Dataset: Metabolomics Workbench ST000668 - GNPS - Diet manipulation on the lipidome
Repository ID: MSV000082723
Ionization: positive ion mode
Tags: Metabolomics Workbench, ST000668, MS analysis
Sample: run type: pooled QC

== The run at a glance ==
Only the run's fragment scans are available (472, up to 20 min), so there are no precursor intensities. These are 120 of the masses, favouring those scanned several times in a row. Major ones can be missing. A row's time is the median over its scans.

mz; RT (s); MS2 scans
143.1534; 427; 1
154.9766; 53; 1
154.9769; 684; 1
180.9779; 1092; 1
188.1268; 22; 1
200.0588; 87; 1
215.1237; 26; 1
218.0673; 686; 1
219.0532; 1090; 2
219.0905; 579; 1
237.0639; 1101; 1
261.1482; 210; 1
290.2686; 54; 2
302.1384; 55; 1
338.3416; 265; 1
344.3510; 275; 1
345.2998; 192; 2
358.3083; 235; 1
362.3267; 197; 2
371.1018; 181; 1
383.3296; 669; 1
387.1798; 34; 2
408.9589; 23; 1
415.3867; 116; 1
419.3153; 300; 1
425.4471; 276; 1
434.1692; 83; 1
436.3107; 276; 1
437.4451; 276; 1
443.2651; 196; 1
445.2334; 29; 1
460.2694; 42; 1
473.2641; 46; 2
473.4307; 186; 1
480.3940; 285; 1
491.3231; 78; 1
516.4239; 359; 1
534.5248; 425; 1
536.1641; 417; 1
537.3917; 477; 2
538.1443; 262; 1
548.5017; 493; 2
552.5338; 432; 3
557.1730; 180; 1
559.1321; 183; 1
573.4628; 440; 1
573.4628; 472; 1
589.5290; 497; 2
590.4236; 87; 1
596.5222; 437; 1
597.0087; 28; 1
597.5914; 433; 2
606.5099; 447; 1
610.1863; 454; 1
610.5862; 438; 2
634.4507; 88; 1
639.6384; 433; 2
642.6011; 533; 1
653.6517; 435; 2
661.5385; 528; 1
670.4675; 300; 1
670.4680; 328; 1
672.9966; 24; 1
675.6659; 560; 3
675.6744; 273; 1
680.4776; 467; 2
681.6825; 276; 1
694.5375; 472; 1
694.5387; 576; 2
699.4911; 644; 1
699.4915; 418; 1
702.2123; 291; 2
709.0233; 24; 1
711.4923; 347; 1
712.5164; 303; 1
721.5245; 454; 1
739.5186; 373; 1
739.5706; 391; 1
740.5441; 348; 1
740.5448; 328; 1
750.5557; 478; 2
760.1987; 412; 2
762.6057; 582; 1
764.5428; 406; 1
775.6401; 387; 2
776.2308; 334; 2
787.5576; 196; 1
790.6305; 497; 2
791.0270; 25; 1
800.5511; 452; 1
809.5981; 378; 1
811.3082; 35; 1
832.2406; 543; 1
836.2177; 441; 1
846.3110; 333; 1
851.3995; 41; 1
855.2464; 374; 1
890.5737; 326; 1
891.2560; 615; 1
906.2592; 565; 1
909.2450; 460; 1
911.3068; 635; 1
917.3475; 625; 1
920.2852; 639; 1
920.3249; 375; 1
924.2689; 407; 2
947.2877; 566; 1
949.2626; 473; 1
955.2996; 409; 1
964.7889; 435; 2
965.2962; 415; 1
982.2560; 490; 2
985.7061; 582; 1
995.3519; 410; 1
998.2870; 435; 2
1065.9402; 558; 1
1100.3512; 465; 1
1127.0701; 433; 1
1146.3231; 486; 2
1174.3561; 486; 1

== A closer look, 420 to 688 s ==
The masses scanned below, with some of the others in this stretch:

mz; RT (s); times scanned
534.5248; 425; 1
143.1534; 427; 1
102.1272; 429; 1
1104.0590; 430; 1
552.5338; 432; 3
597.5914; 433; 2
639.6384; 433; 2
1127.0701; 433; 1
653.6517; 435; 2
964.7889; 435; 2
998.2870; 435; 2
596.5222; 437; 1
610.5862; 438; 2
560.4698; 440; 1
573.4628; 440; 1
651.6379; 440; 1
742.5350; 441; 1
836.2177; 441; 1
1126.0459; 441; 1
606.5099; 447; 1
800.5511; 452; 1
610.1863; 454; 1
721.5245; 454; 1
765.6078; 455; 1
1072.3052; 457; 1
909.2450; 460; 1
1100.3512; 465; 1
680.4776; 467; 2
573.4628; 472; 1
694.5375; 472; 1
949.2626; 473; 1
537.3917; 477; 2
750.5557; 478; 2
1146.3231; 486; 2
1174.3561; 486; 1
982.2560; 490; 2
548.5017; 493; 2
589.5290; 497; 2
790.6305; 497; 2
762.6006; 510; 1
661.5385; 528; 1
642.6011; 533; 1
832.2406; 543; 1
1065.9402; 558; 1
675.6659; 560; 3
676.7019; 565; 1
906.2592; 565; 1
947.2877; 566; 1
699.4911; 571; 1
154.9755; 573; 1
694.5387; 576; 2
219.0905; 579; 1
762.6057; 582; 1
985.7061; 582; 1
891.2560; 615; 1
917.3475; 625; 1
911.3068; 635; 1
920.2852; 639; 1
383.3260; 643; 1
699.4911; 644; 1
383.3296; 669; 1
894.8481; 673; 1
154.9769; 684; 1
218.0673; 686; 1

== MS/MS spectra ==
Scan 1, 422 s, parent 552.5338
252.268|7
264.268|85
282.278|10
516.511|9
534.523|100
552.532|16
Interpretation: Cer 18:1;O2/17:0, C35H69NO3, [M+H]+; ceramide by its class-specific fragments.
Fragment ions: 252.268: C17H34N+ | 264.268: C18H34N+ | 282.278: C18H36NO+ | 516.511: C35H66NO+ (2 H2O lost) | 534.523: C35H68NO2+ (H2O lost) | 552.532: C35H70NO3+ (precursor)

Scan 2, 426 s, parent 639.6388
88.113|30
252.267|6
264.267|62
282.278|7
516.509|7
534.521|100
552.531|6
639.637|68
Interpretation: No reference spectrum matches. Formula candidates: C40H83N2O3+ 0.38. Low-mass fragments fit 88.113 C5H14N+.

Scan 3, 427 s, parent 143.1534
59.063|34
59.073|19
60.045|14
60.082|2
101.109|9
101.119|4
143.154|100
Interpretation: Ion formula probably C8H19N2+.

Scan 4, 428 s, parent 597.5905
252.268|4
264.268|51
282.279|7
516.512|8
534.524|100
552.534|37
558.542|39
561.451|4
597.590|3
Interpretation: Likely the lipid Cer 37:1;O2 (C37H73NO3, [M+NH4]+). Estimated probability 0.80.
Fragment ions: 252.268: C17H34N+ | 264.268: C18H34N+ | 282.279: C18H36NO+ | 516.512: C35H66NO+ | 534.524: C35H68NO2+ | 552.534: C35H70NO3+ (C2H7N lost) | 597.590: C37H77N2O3+ (precursor)

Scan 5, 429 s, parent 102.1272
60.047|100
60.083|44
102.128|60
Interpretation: Ion formula probably C6H16N+. Much of the strong signal is not assigned to this ion.

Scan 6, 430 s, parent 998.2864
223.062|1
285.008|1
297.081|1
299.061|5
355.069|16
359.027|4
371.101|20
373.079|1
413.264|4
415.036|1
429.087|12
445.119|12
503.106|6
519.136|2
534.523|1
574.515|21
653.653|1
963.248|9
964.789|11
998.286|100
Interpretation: Reads as siloxane background ion. Estimated probability 0.95.

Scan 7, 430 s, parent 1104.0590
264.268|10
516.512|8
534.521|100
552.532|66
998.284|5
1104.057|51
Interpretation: Appears at about the same time as scan 1, and the two masses fit one molecule, C35H69NO3, as [M+H]+ there and [2M+H]+ here. That would make the ion C70H139N2O6+.

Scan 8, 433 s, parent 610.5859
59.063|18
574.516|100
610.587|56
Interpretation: Reads as inorganic or metal-containing ion. Estimated probability 0.80.

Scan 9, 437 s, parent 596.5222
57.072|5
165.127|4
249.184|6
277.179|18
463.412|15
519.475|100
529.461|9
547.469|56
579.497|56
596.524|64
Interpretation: Ion formula probably C36H70NO5+. Estimated probability 0.62.
Fragment ions: 165.127: C11H17O+ | 249.184: C16H25O2+ | 277.179: C17H25O3+ | 463.412: C30H55O3+ | 519.475: C34H63O3+ (C2H7NO2 lost) | 529.461: C35H61O3+ | 547.469: C35H63O4+ | 579.497: C36H67O5+ (NH3 lost) | 596.524: C36H70NO5+ (precursor)

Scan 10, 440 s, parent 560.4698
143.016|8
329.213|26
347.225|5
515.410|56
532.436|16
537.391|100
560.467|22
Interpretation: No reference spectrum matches. No formula scored well. Precursor loses C2H4 to 532.436, C2H7N to 515.410.

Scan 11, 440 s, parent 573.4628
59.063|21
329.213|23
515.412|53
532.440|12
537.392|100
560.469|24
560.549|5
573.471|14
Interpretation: The ion is C35H66KO3+. This ion alone may not settle the call. Much of the strong signal is not assigned to this ion.

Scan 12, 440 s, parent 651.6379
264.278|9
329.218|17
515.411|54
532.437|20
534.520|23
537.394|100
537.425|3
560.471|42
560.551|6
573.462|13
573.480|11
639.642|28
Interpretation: Reads as inorganic or metal-containing ion. This scan alone may not settle the call. Estimated probability 0.69.

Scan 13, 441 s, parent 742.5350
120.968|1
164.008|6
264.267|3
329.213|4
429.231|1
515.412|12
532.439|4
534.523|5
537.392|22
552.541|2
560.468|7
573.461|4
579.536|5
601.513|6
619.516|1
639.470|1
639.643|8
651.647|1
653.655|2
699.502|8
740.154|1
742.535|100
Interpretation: Ion formula probably C39H78NNaO8P+. This scan alone may not settle the call. Estimated probability 0.70.
Fragment ions: 164.008: C2H8NNaO4P+ | 329.213: C21H29O3+ | 537.392: C28H58O7P+ | 601.513: C37H70NaO4+ | 742.535: C39H78NNaO8P+ (precursor)

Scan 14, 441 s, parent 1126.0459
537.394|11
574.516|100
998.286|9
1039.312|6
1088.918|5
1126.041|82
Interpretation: The ion is C70H138N2NaO6+. This ion alone may not settle the call. Much of the strong signal is not assigned to this ion.

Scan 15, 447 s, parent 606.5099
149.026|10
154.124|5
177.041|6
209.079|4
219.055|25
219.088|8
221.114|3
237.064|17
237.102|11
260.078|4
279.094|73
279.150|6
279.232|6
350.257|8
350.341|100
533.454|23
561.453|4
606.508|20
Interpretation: Ion formula probably C35H69NNaO5+. This ion alone may not settle the call.

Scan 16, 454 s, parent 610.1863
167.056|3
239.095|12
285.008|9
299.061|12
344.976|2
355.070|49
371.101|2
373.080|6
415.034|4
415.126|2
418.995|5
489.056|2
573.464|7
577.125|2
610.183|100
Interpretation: Reads as siloxane background ion. Estimated probability 0.95.

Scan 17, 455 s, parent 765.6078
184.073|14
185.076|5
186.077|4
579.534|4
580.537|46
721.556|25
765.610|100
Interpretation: Tentatively the lipid PC 33:0 (C41H82NO8P, [M+NH4]+). This scan alone may not settle the call. Estimated probability 0.66.
Fragment ions: 184.073: C5H15NO4P+ | 579.534: C37H71O4+ | 765.610: C41H86N2O8P+ (precursor)

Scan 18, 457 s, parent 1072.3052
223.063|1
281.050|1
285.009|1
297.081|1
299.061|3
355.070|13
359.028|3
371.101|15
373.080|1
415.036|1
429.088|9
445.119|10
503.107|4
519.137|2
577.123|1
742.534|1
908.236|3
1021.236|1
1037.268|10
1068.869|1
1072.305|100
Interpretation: Reads as siloxane background ion. Estimated probability 0.95.

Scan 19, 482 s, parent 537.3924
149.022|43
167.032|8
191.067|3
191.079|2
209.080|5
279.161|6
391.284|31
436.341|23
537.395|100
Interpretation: Ion formula probably C35H53O4+. This scan alone may not settle the call. Estimated probability 0.76.
Fragment ions: 149.022: C8H5O3+ | 209.080: C11H13O4+ | 391.284: C24H39O4+ | 537.395: C35H53O4+ (precursor)

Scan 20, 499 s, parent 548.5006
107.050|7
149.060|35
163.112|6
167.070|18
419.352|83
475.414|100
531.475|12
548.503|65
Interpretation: [M+NH4]+ of C35H62O3; probably Irganox 1076, CCCCCCCCCCCCCCCCCCOC(=O)CCc1cc(C(C)(C)C)c(O)c(C(C)(C)C)c1 or a near isomer. Estimated probability 0.77.
Fragment ions: 107.050: C7H7O+ | 149.060: C9H9O2+ | 163.112: C11H15O+ | 167.070: C9H11O3+ | 419.352: C27H47O3+ | 475.414: C31H55O3+ (C4H11N lost) | 531.475: C35H63O3+ (NH3 lost) | 548.503: C35H66NO3+ (precursor)

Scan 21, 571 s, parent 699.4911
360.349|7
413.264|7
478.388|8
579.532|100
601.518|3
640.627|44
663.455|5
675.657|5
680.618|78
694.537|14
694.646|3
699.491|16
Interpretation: Tentatively the lipid PA 34:0 (C37H73O8P, [M+Na]+). Much of the strong signal is not assigned to this ion.

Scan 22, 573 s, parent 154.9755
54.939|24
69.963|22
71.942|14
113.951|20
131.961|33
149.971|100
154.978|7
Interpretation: Reads as inorganic or metal-containing ion. Estimated probability 0.80.

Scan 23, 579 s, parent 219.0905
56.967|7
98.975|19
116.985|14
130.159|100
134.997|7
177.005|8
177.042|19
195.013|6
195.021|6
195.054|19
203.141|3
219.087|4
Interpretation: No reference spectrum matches. No formula scored well. Precursor loses C3H6 to 177.042.

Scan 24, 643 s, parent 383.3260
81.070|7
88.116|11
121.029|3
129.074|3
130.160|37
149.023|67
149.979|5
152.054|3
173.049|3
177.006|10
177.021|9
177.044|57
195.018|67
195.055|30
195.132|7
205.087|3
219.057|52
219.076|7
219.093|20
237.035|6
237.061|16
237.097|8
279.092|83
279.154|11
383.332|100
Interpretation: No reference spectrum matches. No formula scored well. Low-mass fragments fit 130.160 C8H20N+, 81.070 C6H9+.

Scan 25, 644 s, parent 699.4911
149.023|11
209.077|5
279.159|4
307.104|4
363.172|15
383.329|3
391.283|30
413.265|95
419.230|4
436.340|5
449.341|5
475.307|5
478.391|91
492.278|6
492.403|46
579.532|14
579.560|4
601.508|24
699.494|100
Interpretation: Tentatively the lipid PA 34:0 (C37H73O8P, [M+Na]+). This ion alone may not settle the call. Estimated probability 0.60.
Fragment ions: 149.023: C8H5O3+ | 209.077: C9H14NaO4+ | 279.159: C16H23O4+ | 391.283: C22H40NaO4+ | 413.265: C19H42O7P+ | 449.341: C24H50O5P+ | 579.532: C35H72NaO4+ | 699.494: C37H73NaO8P+ (precursor)

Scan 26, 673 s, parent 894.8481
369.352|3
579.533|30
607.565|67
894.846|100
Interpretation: C56H112NO6+; most likely C56H108O6 as [M+NH4]+. No structure assigned. Estimated probability 1.00.
Fragment ions: 579.533: C37H71O4+ | 607.565: C39H75O4+ | 894.846: C56H112NO6+ (precursor)

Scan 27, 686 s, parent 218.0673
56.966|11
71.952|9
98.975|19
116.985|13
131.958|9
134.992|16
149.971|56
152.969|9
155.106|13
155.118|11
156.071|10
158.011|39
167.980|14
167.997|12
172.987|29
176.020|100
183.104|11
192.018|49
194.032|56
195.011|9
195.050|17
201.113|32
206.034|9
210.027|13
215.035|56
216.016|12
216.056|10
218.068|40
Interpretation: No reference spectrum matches. No formula scored well. Precursor loses C3H6 to 176.020.

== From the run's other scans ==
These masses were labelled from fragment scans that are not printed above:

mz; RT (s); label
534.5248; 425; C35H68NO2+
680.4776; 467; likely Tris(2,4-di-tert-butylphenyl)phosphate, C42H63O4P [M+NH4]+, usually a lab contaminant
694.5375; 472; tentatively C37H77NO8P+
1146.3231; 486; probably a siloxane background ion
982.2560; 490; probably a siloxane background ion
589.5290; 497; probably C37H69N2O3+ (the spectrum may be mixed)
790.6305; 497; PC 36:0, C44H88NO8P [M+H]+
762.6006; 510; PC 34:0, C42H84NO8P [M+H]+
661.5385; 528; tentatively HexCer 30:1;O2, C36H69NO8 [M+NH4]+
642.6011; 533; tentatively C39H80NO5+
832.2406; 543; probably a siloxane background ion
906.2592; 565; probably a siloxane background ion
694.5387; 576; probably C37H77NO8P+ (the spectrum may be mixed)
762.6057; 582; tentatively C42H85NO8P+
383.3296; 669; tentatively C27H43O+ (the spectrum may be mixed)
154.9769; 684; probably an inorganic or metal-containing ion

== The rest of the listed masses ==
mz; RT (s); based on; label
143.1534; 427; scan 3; tentatively C8H19N2+
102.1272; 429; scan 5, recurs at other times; tentatively C6H16N+ (the spectrum may be mixed) (perhaps background, or a peak's tail)
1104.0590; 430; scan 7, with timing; probably [2M+H]+ of the molecule that gives 552.5338 (Cer 18:1;O2/17:0)
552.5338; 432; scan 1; Cer 18:1;O2/17:0, C35H69NO3 [M+H]+
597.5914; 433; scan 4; likely Cer 37:1;O2, C37H73NO3 [M+NH4]+
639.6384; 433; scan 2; unlabelled
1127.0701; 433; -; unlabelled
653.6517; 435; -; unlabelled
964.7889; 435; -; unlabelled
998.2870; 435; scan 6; probably a siloxane background ion
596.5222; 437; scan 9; tentatively C36H70NO5+
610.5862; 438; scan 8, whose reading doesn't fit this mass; unlabelled
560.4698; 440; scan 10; unlabelled
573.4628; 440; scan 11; probably C35H66KO3+ (the spectrum may be mixed)
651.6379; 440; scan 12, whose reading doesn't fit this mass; unlabelled
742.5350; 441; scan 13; tentatively C39H78NNaO8P+
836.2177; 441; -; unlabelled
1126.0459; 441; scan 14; probably C70H138N2NaO6+ (the spectrum may be mixed)
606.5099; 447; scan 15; tentatively C35H69NNaO5+
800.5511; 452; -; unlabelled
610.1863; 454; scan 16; probably a siloxane background ion
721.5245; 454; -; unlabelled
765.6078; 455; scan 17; tentatively PC 33:0, C41H82NO8P [M+NH4]+
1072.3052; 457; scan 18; probably a siloxane background ion
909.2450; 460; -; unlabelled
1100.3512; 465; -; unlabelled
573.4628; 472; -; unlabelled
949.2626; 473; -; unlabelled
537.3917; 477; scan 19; tentatively C35H53O4+
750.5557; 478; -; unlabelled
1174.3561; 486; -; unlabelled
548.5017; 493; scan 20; likely Irganox 1076 or an isomer, C35H62O3 [M+NH4]+, usually a lab contaminant
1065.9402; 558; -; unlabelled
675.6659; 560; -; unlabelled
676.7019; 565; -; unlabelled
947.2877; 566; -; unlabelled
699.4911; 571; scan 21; tentatively PA 34:0, C37H73O8P [M+Na]+ (the spectrum may be mixed)
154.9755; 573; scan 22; probably an inorganic or metal-containing ion
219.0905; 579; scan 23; unlabelled
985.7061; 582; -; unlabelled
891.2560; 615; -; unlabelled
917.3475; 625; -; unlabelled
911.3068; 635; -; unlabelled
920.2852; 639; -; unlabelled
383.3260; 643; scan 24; unlabelled
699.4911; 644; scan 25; tentatively PA 34:0, C37H73O8P [M+Na]+
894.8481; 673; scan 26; probably C56H108O6 [M+NH4]+
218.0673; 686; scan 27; unlabelled

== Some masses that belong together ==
- At 432 s, 2 masses probably come from one molecule, Cer 18:1;O2/17:0 (C35H69NO3): 552.5338 [M+H]+ and 1104.0590 [2M+H]+.